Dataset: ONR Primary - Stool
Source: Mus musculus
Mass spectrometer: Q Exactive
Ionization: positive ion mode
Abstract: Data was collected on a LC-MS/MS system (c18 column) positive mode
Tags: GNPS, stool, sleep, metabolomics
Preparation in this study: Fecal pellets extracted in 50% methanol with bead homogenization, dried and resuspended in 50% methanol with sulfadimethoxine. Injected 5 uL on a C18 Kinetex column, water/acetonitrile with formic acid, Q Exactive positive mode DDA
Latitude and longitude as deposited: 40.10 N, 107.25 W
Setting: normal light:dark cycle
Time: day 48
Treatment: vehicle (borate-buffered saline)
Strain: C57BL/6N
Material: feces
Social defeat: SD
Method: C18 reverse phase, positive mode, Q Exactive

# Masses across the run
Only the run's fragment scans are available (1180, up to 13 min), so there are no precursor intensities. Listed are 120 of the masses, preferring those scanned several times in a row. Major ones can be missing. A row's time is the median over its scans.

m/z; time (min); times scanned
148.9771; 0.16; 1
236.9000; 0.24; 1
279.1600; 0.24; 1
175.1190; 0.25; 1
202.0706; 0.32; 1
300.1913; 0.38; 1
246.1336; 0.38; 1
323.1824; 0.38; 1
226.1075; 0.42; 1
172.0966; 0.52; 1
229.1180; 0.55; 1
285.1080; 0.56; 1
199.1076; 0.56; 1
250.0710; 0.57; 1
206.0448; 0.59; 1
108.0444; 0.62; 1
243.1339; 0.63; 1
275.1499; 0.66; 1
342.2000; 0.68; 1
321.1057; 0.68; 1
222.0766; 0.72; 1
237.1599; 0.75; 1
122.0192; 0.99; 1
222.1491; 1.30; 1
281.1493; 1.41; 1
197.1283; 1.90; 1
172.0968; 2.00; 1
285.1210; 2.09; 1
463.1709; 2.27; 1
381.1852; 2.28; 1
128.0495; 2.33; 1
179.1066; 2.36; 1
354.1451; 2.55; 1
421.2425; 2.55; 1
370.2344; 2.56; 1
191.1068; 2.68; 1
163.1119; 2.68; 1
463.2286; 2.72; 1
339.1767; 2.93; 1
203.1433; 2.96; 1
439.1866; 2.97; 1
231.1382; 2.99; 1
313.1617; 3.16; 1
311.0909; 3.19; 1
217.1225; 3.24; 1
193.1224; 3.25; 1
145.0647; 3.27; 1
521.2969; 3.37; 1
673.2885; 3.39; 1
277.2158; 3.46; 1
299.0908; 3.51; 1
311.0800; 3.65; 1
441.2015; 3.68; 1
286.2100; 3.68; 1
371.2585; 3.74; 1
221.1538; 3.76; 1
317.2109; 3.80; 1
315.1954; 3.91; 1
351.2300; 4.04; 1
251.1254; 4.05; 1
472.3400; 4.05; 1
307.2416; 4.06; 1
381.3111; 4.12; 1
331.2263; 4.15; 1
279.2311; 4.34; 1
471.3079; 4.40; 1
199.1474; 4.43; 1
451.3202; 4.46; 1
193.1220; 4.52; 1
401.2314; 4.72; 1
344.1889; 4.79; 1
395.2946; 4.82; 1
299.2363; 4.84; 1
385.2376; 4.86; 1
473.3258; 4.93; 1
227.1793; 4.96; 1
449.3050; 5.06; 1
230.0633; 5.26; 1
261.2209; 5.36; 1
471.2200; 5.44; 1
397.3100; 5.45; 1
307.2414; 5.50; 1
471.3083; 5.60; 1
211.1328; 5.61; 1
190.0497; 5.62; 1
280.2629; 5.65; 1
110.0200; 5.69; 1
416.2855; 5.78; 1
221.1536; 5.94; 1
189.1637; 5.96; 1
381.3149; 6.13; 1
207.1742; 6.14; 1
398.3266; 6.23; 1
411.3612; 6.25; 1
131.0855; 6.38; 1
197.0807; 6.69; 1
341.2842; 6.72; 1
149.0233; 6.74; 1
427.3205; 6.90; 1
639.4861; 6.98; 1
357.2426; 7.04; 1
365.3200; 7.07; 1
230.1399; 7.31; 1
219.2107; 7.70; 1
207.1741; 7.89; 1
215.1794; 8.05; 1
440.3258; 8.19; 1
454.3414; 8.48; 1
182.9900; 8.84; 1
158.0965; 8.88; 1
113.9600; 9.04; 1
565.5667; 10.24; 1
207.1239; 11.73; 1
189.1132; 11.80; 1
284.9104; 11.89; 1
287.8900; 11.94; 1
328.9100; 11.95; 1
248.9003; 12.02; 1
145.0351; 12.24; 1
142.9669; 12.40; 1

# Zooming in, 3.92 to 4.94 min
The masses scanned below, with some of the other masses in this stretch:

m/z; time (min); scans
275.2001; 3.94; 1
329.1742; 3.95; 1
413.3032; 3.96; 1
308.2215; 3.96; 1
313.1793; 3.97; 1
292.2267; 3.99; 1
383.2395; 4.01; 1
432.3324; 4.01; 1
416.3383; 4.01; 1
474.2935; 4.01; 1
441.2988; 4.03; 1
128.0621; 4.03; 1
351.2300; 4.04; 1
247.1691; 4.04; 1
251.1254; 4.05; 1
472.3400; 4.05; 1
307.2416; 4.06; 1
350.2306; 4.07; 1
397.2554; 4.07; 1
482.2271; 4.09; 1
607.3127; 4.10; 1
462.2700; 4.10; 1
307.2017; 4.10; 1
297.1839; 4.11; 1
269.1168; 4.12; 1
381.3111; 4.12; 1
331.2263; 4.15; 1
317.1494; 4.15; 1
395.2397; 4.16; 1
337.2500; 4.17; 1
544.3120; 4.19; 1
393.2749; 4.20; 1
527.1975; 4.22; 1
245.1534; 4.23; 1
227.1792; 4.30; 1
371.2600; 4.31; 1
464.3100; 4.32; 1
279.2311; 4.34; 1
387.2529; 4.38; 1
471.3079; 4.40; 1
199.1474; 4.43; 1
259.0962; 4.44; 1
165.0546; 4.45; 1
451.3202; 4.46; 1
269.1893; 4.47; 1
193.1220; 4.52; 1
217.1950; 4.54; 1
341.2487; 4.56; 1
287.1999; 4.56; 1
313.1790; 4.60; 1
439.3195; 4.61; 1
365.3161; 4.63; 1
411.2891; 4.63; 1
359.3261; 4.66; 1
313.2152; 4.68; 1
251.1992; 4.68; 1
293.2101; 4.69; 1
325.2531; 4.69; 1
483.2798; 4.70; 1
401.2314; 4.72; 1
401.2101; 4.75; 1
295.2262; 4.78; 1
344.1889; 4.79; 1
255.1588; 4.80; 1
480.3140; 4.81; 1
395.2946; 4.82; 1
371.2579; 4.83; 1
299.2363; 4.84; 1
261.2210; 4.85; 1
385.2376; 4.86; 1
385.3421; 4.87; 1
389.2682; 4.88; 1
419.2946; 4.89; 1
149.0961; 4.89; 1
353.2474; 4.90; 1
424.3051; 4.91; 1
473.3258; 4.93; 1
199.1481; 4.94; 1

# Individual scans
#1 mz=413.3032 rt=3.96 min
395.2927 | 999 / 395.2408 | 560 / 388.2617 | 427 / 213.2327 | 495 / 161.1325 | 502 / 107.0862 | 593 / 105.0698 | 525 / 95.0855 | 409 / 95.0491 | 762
Ion formula probably C27H41O3+. A better scan would help confirm this.
Peak assignments: 95.0491: C6H7O+ | 95.0855: C7H11+ | 105.0698: C8H9+ | 107.0862: C8H11+ | 161.1325: C12H17+

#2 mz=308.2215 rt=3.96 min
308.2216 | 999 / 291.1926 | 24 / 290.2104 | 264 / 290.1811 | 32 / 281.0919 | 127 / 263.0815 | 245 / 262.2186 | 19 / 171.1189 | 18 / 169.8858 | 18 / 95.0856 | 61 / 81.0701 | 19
Ion formula probably C18H30NO3+. A better scan would help confirm this.

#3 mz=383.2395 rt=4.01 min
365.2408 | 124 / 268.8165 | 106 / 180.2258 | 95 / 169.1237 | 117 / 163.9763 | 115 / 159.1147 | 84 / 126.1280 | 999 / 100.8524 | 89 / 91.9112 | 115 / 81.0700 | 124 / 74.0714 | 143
Small ions: 126.1280 C8H16N+, 81.0700 C6H9+, 74.0714 C2H8N3+.

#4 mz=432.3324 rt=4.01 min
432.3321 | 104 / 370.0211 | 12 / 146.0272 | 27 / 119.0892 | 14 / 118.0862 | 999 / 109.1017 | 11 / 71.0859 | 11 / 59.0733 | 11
Tentative formulas, best first: C23H46NO6+ 0.49. Small ions: 118.0862 C5H12NO2+.

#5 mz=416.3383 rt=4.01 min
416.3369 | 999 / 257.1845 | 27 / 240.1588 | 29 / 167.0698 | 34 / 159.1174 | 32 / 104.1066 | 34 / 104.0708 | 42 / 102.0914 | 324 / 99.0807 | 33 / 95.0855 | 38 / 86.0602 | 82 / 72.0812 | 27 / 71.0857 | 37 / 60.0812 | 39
Ion formula probably C23H46NO5+. A better scan would help confirm this.
Peak assignments: 60.0812: C3H10N+ | 71.0857: C5H11+ | 72.0812: C4H10N+ | 86.0602: C4H8NO+ | 95.0855: C7H11+ | 99.0807: C6H11O+ | 102.0914: C5H12NO+ | 104.0708: C4H10NO2+ | 104.1066: C5H14NO+ | 159.1174: C12H15+ | 167.0698: C9H11O3+ | 416.3369: C23H46NO5+ precursor

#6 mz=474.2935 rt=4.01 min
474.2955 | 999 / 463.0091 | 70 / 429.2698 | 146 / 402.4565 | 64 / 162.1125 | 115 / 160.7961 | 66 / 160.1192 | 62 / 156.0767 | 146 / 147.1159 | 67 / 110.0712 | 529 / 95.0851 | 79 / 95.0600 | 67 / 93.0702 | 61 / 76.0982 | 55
Ion formula probably C26H40N3O5+. A better scan would help confirm this.
Peak assignments: 93.0702: C7H9+ | 95.0600: C5H7N2+ | 95.0851: C7H11+ | 110.0712: C5H8N3+ | 156.0767: C6H10N3O2+ | 162.1125: C7H16NO3+ | 474.2955: C26H40N3O5+ precursor

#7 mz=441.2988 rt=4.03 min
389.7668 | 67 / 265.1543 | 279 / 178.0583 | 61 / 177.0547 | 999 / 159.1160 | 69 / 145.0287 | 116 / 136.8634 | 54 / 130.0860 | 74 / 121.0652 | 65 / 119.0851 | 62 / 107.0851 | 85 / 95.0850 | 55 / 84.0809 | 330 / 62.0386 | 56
Small ions: 130.0860 C6H12NO2+, 121.0652 C8H9O+, 119.0851 C9H11+, 107.0851 C8H11+, 95.0850 C7H11+, 84.0809 C5H10N+. Possible markers: 84.0809 (lysine or pipecolate immonium).

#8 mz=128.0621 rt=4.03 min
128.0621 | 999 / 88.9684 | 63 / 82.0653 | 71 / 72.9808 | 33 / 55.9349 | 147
Reads as inorganic or metal-containing ion. A better scan would help confirm this.

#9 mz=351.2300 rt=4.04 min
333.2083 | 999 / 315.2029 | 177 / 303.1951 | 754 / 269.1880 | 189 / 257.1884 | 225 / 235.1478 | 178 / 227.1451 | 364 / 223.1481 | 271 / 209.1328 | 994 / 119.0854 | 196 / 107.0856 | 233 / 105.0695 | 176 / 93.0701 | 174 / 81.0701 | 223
Probably not a sample metabolite as such: calcium adduct ion, CaC18H35N2O2+.

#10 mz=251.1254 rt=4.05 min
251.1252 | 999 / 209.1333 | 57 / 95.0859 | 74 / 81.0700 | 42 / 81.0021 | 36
Ion formula probably C12H20NaO4+.
Structure candidates for C12H20O4 [M+Na]+, most likely first: CCOC(=O)C1(C)CCC(C(=O)O)C1(C)C 7% | ethyl 1-(1-acetyloxyethyl)cyclopentane-1-carboxylate, CCOC(=O)C1(C(C)OC(C)=O)CCCC1 3% | none of these 90%
Peak assignments: 81.0700: C6H9+ | 95.0859: C7H11+ | 251.1252: C12H20NaO4+ precursor

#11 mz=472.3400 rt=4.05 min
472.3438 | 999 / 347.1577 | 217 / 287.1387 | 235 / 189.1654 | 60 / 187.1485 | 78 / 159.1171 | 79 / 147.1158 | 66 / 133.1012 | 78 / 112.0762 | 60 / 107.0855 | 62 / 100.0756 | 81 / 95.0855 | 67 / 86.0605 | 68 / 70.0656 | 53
Small ions: 159.1171 C12H15+, 133.1012 C10H13+, 112.0762 C6H10NO+, 107.0855 C8H11+, 100.0756 C5H10NO+, 95.0855 C7H11+, 86.0605 C4H8NO+, 70.0656 C4H8N+. Possible markers: 70.0656 (proline immonium).

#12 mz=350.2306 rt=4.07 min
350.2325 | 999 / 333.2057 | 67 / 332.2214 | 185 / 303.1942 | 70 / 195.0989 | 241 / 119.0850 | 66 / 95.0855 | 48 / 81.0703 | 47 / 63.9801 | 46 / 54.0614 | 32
Mass differences fit H2O to 332.2214. Small ions: 119.0850 C9H11+, 95.0855 C7H11+, 81.0703 C6H9+.

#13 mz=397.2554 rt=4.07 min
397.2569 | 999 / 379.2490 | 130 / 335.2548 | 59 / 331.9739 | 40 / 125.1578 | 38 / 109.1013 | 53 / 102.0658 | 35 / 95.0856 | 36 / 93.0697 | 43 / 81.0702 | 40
Ion formula probably C20H38NaO6+. A better scan would help confirm this.

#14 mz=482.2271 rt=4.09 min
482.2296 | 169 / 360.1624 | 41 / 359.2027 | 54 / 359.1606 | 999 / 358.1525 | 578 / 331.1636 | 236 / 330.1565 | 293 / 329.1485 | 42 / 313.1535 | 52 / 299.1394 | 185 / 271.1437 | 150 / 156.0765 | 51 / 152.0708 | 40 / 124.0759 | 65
C26H32N3O6+; most likely C26H31N3O6 as [M+H]+. No structure assigned. Class: Tetrapyrroles and derivatives.
Peak assignments: 124.0759: C7H10NO+ | 152.0708: C8H10NO2+ | 156.0765: C6H10N3O2+ | 271.1437: C16H19N2O2+ | 299.1394: C17H19N2O3+ | 313.1535: C18H21N2O3+ | 329.1485: C18H21N2O4+ | 330.1565: C18H22N2O4+• | 358.1525: C19H22N2O5+• | 359.1606: C19H23N2O5+ | 482.2296: C26H32N3O6+ precursor

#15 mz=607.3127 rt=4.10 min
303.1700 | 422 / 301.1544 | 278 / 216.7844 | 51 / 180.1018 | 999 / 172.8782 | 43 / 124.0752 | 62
Ion formula probably C33H43N4O7+.
Peak assignments: 124.0752: C7H10NO+ | 180.1018: C10H14NO2+ | 301.1544: C17H21N2O3+ | 303.1700: C17H23N2O3+

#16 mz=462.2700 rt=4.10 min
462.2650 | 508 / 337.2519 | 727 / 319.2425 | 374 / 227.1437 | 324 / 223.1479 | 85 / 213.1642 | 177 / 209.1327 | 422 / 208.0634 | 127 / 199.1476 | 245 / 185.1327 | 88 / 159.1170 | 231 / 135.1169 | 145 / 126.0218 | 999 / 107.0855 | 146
Small ions: 159.1170 C12H15+, 135.1169 C10H15+, 107.0855 C8H11+.

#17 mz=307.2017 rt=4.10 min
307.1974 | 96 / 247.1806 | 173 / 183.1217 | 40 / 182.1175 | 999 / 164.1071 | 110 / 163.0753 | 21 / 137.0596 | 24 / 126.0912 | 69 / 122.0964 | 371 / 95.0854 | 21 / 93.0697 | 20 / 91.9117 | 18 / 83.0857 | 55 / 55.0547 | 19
Ion formula probably C17H27N2O3+.
Peak assignments: 83.0857: C6H11+ | 122.0964: C8H12N+ | 126.0912: C7H12NO+ | 164.1071: C10H14NO+ | 182.1175: C10H16NO2+ | 247.1806: C15H23N2O+ (C2H4O2 lost)

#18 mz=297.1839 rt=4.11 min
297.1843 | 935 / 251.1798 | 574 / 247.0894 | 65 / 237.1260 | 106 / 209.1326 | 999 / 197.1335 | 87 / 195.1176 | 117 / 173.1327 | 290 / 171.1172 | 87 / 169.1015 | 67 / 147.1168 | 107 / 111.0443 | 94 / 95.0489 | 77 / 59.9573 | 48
[M+H]+ of C20H24O2; best candidate, uncertain: CC(C)c1ccc2c(c1)CCC1C3=C(CCC21C)C(=O)OC3.
Structure candidates for C20H24O2 [M+H]+, most likely first: CC(C)c1ccc2c(c1)CCC1C3=C(CCC21C)C(=O)OC3 53% | none of these 47%
Peak assignments: 95.0489: C6H7O+ | 111.0443: C6H7O2+ | 147.1168: C11H15+ | 169.1015: C13H13+ | 171.1172: C13H15+ | 173.1327: C13H17+ | 195.1176: C15H15+ | 197.1335: C15H17+ | 209.1326: C16H17+ (C4H8O2 lost) | 251.1798: C19H23+ (CH2O2 lost) | 297.1843: C20H25O2+ precursor

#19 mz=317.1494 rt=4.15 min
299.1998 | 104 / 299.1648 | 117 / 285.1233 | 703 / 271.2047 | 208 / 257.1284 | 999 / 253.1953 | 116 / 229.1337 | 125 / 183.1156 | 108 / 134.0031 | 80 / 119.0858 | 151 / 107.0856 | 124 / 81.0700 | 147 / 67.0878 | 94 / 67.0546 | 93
C17H21N2O4+; most likely C17H20N2O4 as [M+H]+. No structure assigned.
Peak assignments: 67.0546: C5H7+ | 81.0700: C6H9+ | 107.0856: C8H11+ | 119.0858: C9H11+ | 229.1337: C14H17N2O+ (C3H4O3 lost) | 257.1284: C15H17N2O2+ (C2H4O2 lost) | 285.1233: C16H17N2O3+ (CH4O lost)

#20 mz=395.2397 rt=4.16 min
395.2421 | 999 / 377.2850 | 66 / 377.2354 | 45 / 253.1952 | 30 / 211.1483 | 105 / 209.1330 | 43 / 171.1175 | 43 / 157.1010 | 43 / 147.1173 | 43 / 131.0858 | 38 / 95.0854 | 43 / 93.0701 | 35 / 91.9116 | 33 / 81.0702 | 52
C20H36NaO6+; most likely C20H36O6 as [M+Na]+. No structure assigned. A better scan would help confirm this.
Peak assignments: 81.0702: C6H9+ | 93.0701: C7H9+ | 95.0854: C7H11+ | 131.0858: C10H11+ | 147.1173: C11H15+ | 157.1010: C12H13+ | 171.1175: C13H15+ | 209.1330: C16H17+ | 211.1483: C16H19+ | 253.1952: C19H25+ | 395.2421: C20H36NaO6+ precursor

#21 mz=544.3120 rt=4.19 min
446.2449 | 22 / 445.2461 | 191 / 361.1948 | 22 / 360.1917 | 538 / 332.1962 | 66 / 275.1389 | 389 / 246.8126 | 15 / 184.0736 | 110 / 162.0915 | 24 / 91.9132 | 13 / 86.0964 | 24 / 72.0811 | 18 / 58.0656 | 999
Ion formula probably C28H42N5O6+. Class: Carboxylic acids and derivatives.
Peak assignments: 58.0656: C3H8N+ | 275.1389: C15H19N2O3+ | 332.1962: C18H26N3O3+ | 360.1917: C19H26N3O4+

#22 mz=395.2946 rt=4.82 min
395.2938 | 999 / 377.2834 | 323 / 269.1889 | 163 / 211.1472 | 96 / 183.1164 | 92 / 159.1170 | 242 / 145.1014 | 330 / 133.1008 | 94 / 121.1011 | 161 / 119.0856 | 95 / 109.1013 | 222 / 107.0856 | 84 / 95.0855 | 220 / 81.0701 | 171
Composition C27H39O2+; not identified further. Class: Steroids and steroid derivatives.
Peak assignments: 81.0701: C6H9+ | 95.0855: C7H11+ | 107.0856: C8H11+ | 109.1013: C8H13+ | 119.0856: C9H11+ | 121.1011: C9H13+ | 133.1008: C10H13+ | 145.1014: C11H13+ | 159.1170: C12H15+ | 183.1164: C14H15+ | 211.1472: C16H19+ | 377.2834: C27H37O+ (H2O lost) | 395.2938: C27H39O2+ precursor

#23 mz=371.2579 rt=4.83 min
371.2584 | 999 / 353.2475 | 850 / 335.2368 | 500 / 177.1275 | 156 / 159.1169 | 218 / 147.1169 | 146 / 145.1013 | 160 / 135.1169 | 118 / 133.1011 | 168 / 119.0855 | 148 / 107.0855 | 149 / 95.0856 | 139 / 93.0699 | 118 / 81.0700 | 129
Composition C24H35O3+; not identified further. Class: Steroids and steroid derivatives.
Peak assignments: 81.0700: C6H9+ | 93.0699: C7H9+ | 95.0856: C7H11+ | 107.0855: C8H11+ | 119.0855: C9H11+ | 133.1011: C10H13+ | 135.1169: C10H15+ | 145.1013: C11H13+ | 147.1169: C11H15+ | 159.1169: C12H15+ | 177.1275: C12H17O+ | 335.2368: C24H31O+ (2 H2O lost) | 353.2475: C24H33O2+ (H2O lost) | 371.2584: C24H35O3+ precursor

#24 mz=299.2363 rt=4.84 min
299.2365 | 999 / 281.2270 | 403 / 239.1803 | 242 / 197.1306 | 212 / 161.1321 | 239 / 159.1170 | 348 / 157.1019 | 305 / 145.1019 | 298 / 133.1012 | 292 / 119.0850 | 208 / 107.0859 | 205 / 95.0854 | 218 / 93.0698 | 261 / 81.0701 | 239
Composition C21H31O+; not identified further. Class: Steroids and steroid derivatives.
Peak assignments: 81.0701: C6H9+ | 93.0698: C7H9+ | 95.0854: C7H11+ | 107.0859: C8H11+ | 119.0850: C9H11+ | 133.1012: C10H13+ | 145.1019: C11H13+ | 157.1019: C12H13+ | 159.1170: C12H15+ | 161.1321: C12H17+ | 239.1803: C18H23+ (C3H8O lost) | 281.2270: C21H29+ (H2O lost) | 299.2365: C21H31O+ precursor

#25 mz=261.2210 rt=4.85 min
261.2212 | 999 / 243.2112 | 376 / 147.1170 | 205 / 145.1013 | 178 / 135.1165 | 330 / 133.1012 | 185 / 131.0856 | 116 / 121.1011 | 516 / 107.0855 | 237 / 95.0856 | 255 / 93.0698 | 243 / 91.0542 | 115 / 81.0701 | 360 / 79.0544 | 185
Composition C18H29O+; not identified further.
Peak assignments: 79.0544: C6H7+ | 81.0701: C6H9+ | 91.0542: C7H7+ | 93.0698: C7H9+ | 95.0856: C7H11+ | 107.0855: C8H11+ | 121.1011: C9H13+ | 131.0856: C10H11+ | 133.1012: C10H13+ | 135.1165: C10H15+ | 145.1013: C11H13+ | 147.1170: C11H15+ | 243.2112: C18H27+ (H2O lost) | 261.2212: C18H29O+ precursor

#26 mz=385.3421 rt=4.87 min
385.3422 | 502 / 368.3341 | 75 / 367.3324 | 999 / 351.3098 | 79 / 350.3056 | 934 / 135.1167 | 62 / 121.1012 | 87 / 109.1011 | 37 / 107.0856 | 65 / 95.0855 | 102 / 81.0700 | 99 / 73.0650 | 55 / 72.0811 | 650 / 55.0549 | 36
C22H45N2O3+; most likely C22H44N2O3 as [M+H]+. No structure assigned.
Peak assignments: 72.0811: C4H10N+ | 73.0650: C4H9O+ | 81.0700: C6H9+ | 95.0855: C7H11+ | 107.0856: C8H11+ | 121.1012: C9H13+ | 135.1167: C10H15+ | 350.3056: C22H40NO2+ (H2O + NH3 lost) | 367.3324: C22H43N2O2+ (H2O lost) | 385.3422: C22H45N2O3+ precursor

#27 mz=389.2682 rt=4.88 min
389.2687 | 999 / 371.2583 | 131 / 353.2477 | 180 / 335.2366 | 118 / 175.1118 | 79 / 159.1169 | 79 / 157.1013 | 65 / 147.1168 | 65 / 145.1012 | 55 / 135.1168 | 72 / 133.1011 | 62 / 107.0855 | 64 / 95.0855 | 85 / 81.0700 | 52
Composition C24H37O4+; not identified further. Class: Steroids and steroid derivatives.
Peak assignments: 81.0700: C6H9+ | 95.0855: C7H11+ | 107.0855: C8H11+ | 133.1011: C10H13+ | 135.1168: C10H15+ | 145.1012: C11H13+ | 147.1168: C11H15+ | 157.1013: C12H13+ | 159.1169: C12H15+ | 175.1118: C12H15O+ | 335.2366: C24H31O+ (3 H2O lost) | 353.2477: C24H33O2+ (2 H2O lost) | 371.2583: C24H35O3+ (H2O lost) | 389.2687: C24H37O4+ precursor

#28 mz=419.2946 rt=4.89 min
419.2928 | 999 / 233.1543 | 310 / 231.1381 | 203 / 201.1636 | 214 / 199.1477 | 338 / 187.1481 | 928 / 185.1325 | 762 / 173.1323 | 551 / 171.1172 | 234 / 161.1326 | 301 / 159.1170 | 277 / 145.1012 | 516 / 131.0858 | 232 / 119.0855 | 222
Composition C29H39O2+; not identified further.
Peak assignments: 119.0855: C9H11+ | 131.0858: C10H11+ | 145.1012: C11H13+ | 159.1170: C12H15+ | 161.1326: C12H17+ | 171.1172: C13H15+ | 173.1323: C13H17+ | 185.1325: C14H17+ | 187.1481: C14H19+ | 199.1477: C15H19+ | 201.1636: C15H21+ | 231.1381: C15H19O2+ | 233.1543: C15H21O2+ | 419.2928: C29H39O2+ precursor

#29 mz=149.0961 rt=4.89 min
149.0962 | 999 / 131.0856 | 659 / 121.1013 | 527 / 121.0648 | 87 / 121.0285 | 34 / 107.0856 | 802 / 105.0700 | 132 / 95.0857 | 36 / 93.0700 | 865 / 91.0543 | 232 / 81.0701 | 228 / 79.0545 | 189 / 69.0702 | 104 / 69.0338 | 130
Composition C10H13O+; not identified further.
Peak assignments: 69.0338: C4H5O+ (C6H8 lost) | 69.0702: C5H9+ (C5H4O lost) | 79.0545: C6H7+ (C4H6O lost) | 81.0701: C6H9+ (C4H4O lost) | 91.0543: C7H7+ (C3H6O lost) | 93.0700: C7H9+ (C3H4O lost) | 95.0857: C7H11+ (C3H2O lost) | 105.0700: C8H9+ (C2H4O lost) | 107.0856: C8H11+ (C2H2O lost) | 121.0648: C8H9O+ (C2H4 lost) | 121.1013: C9H13+ (CO lost) | 131.0856: C10H11+ (H2O lost) | 149.0962: C10H13O+ precursor

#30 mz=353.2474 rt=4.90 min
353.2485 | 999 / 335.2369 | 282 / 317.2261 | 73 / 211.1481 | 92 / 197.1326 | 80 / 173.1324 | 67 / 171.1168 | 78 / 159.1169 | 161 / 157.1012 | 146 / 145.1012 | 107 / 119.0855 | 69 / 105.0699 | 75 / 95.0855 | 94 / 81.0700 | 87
Composition C24H33O2+; not identified further. Class: Steroids and steroid derivatives. May be an in-source fragment.
Peak assignments: 81.0700: C6H9+ | 95.0855: C7H11+ | 105.0699: C8H9+ | 119.0855: C9H11+ | 145.1012: C11H13+ | 157.1012: C12H13+ | 159.1169: C12H15+ | 171.1168: C13H15+ | 173.1324: C13H17+ | 197.1326: C15H17+ | 211.1481: C16H19+ | 317.2261: C24H29+ (2 H2O lost) | 335.2369: C24H31O+ (H2O lost) | 353.2485: C24H33O2+ precursor

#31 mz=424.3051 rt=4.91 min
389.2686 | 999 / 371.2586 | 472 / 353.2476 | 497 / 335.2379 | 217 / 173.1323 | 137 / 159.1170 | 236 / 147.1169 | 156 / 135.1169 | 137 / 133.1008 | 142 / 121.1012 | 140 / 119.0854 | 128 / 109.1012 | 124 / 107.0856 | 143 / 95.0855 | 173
Likely CC(CCC(=O)O)C1CCC2C3C(=O)C(O)C4CC(O)CCC4(C)C3CCC12C or a close isomer (C24H38O5, [M+NH4]+). Class: Steroids and steroid derivatives.
Structure candidates for C24H38O5 [M+NH4]+, most likely first: CC(CCC(=O)O)C1CCC2C3C(=O)C(O)C4CC(O)CCC4(C)C3CCC12C 14% | none of these 86%
Peak assignments: 95.0855: C7H11+ | 107.0856: C8H11+ | 109.1012: C8H13+ | 119.0854: C9H11+ | 121.1012: C9H13+ | 133.1008: C10H13+ | 135.1169: C10H15+ | 147.1169: C11H15+ | 159.1170: C12H15+ | 173.1323: C13H17+ | 335.2379: C24H31O+ | 353.2476: C24H33O2+ | 371.2586: C24H35O3+ (2 H2O + NH3 lost) | 389.2686: C24H37O4+ (H2O + NH3 lost)

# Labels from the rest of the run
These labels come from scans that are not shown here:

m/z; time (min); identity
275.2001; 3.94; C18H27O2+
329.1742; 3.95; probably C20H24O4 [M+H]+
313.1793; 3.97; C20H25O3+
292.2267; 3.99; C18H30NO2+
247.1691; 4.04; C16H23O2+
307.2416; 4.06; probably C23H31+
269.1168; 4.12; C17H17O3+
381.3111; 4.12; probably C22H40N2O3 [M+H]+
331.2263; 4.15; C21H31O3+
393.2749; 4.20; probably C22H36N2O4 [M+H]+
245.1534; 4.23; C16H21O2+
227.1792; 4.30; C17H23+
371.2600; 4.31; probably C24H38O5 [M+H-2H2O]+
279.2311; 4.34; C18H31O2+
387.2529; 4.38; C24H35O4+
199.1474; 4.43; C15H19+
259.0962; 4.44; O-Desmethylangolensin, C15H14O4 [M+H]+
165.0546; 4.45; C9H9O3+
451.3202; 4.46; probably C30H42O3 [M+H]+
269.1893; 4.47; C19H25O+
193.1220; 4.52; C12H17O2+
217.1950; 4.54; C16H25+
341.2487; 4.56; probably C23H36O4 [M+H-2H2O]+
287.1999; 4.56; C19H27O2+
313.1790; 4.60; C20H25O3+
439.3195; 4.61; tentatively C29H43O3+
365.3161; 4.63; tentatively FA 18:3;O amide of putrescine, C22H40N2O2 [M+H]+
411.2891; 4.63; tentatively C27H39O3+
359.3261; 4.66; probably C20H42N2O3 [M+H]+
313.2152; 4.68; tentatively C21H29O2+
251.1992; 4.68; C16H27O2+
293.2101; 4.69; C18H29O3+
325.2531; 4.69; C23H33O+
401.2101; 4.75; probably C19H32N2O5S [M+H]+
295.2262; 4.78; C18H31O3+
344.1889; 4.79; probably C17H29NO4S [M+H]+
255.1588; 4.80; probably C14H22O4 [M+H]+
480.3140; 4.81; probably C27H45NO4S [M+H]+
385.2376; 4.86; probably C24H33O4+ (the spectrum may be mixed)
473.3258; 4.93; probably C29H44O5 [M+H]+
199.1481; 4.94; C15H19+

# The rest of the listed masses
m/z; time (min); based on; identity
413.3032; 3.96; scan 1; tentatively C27H41O3+
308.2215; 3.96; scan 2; tentatively C18H30NO3+
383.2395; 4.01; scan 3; unassigned
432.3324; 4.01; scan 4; unassigned
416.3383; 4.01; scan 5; tentatively C23H46NO5+
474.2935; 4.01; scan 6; tentatively C26H40N3O5+
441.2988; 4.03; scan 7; unassigned
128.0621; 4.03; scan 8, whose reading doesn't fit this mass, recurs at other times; unassigned (perhaps background, or a peak's tail)
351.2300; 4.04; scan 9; probably a calcium adduct ion
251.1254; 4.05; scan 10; tentatively C12H20NaO4+
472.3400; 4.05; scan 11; unassigned
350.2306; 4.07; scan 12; unassigned
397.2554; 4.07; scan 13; tentatively C20H38NaO6+
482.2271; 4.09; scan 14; probably C26H31N3O6 [M+H]+
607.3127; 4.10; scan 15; tentatively C33H43N4O7+
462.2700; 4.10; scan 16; unassigned
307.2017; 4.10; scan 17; tentatively C17H27N2O3+
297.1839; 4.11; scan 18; tentatively CC(C)c1ccc2c(c1)CCC1C3=C(CCC21C)C(=O)OC3, C20H24O2 [M+H]+
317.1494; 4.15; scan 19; probably C17H20N2O4 [M+H]+
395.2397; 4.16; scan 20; probably C20H36O6 [M+Na]+
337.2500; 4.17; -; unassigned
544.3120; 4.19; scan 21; tentatively C28H42N5O6+
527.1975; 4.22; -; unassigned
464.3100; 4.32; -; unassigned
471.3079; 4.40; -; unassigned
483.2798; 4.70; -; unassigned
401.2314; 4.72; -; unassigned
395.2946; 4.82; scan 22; C27H39O2+
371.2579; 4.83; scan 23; C24H35O3+
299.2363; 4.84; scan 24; C21H31O+
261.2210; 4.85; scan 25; C18H29O+
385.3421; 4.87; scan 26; probably C22H44N2O3 [M+H]+
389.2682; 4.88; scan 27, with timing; probably [M+H-H2O]+ of the molecule that gives 424.3051 (C24H38O5)
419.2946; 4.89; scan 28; C29H39O2+
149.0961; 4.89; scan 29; C10H13O+
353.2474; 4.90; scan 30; C24H33O2+
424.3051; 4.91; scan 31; likely CC(CCC(=O)O)C1CCC2C3C(=O)C(O)C4CC(O)CCC4(C)C3CCC12C or an isomer, C24H38O5 [M+NH4]+

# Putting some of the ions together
- At 4.91 min, 2 masses probably come from one molecule, likely CC(CCC(=O)O)C1CCC2C3C(=O)C(O)C4CC(O)CCC4(C)C3CCC12C or an isomer (C24H38O5): 424.3051 [M+NH4]+ and 389.2682 [M+H-H2O]+.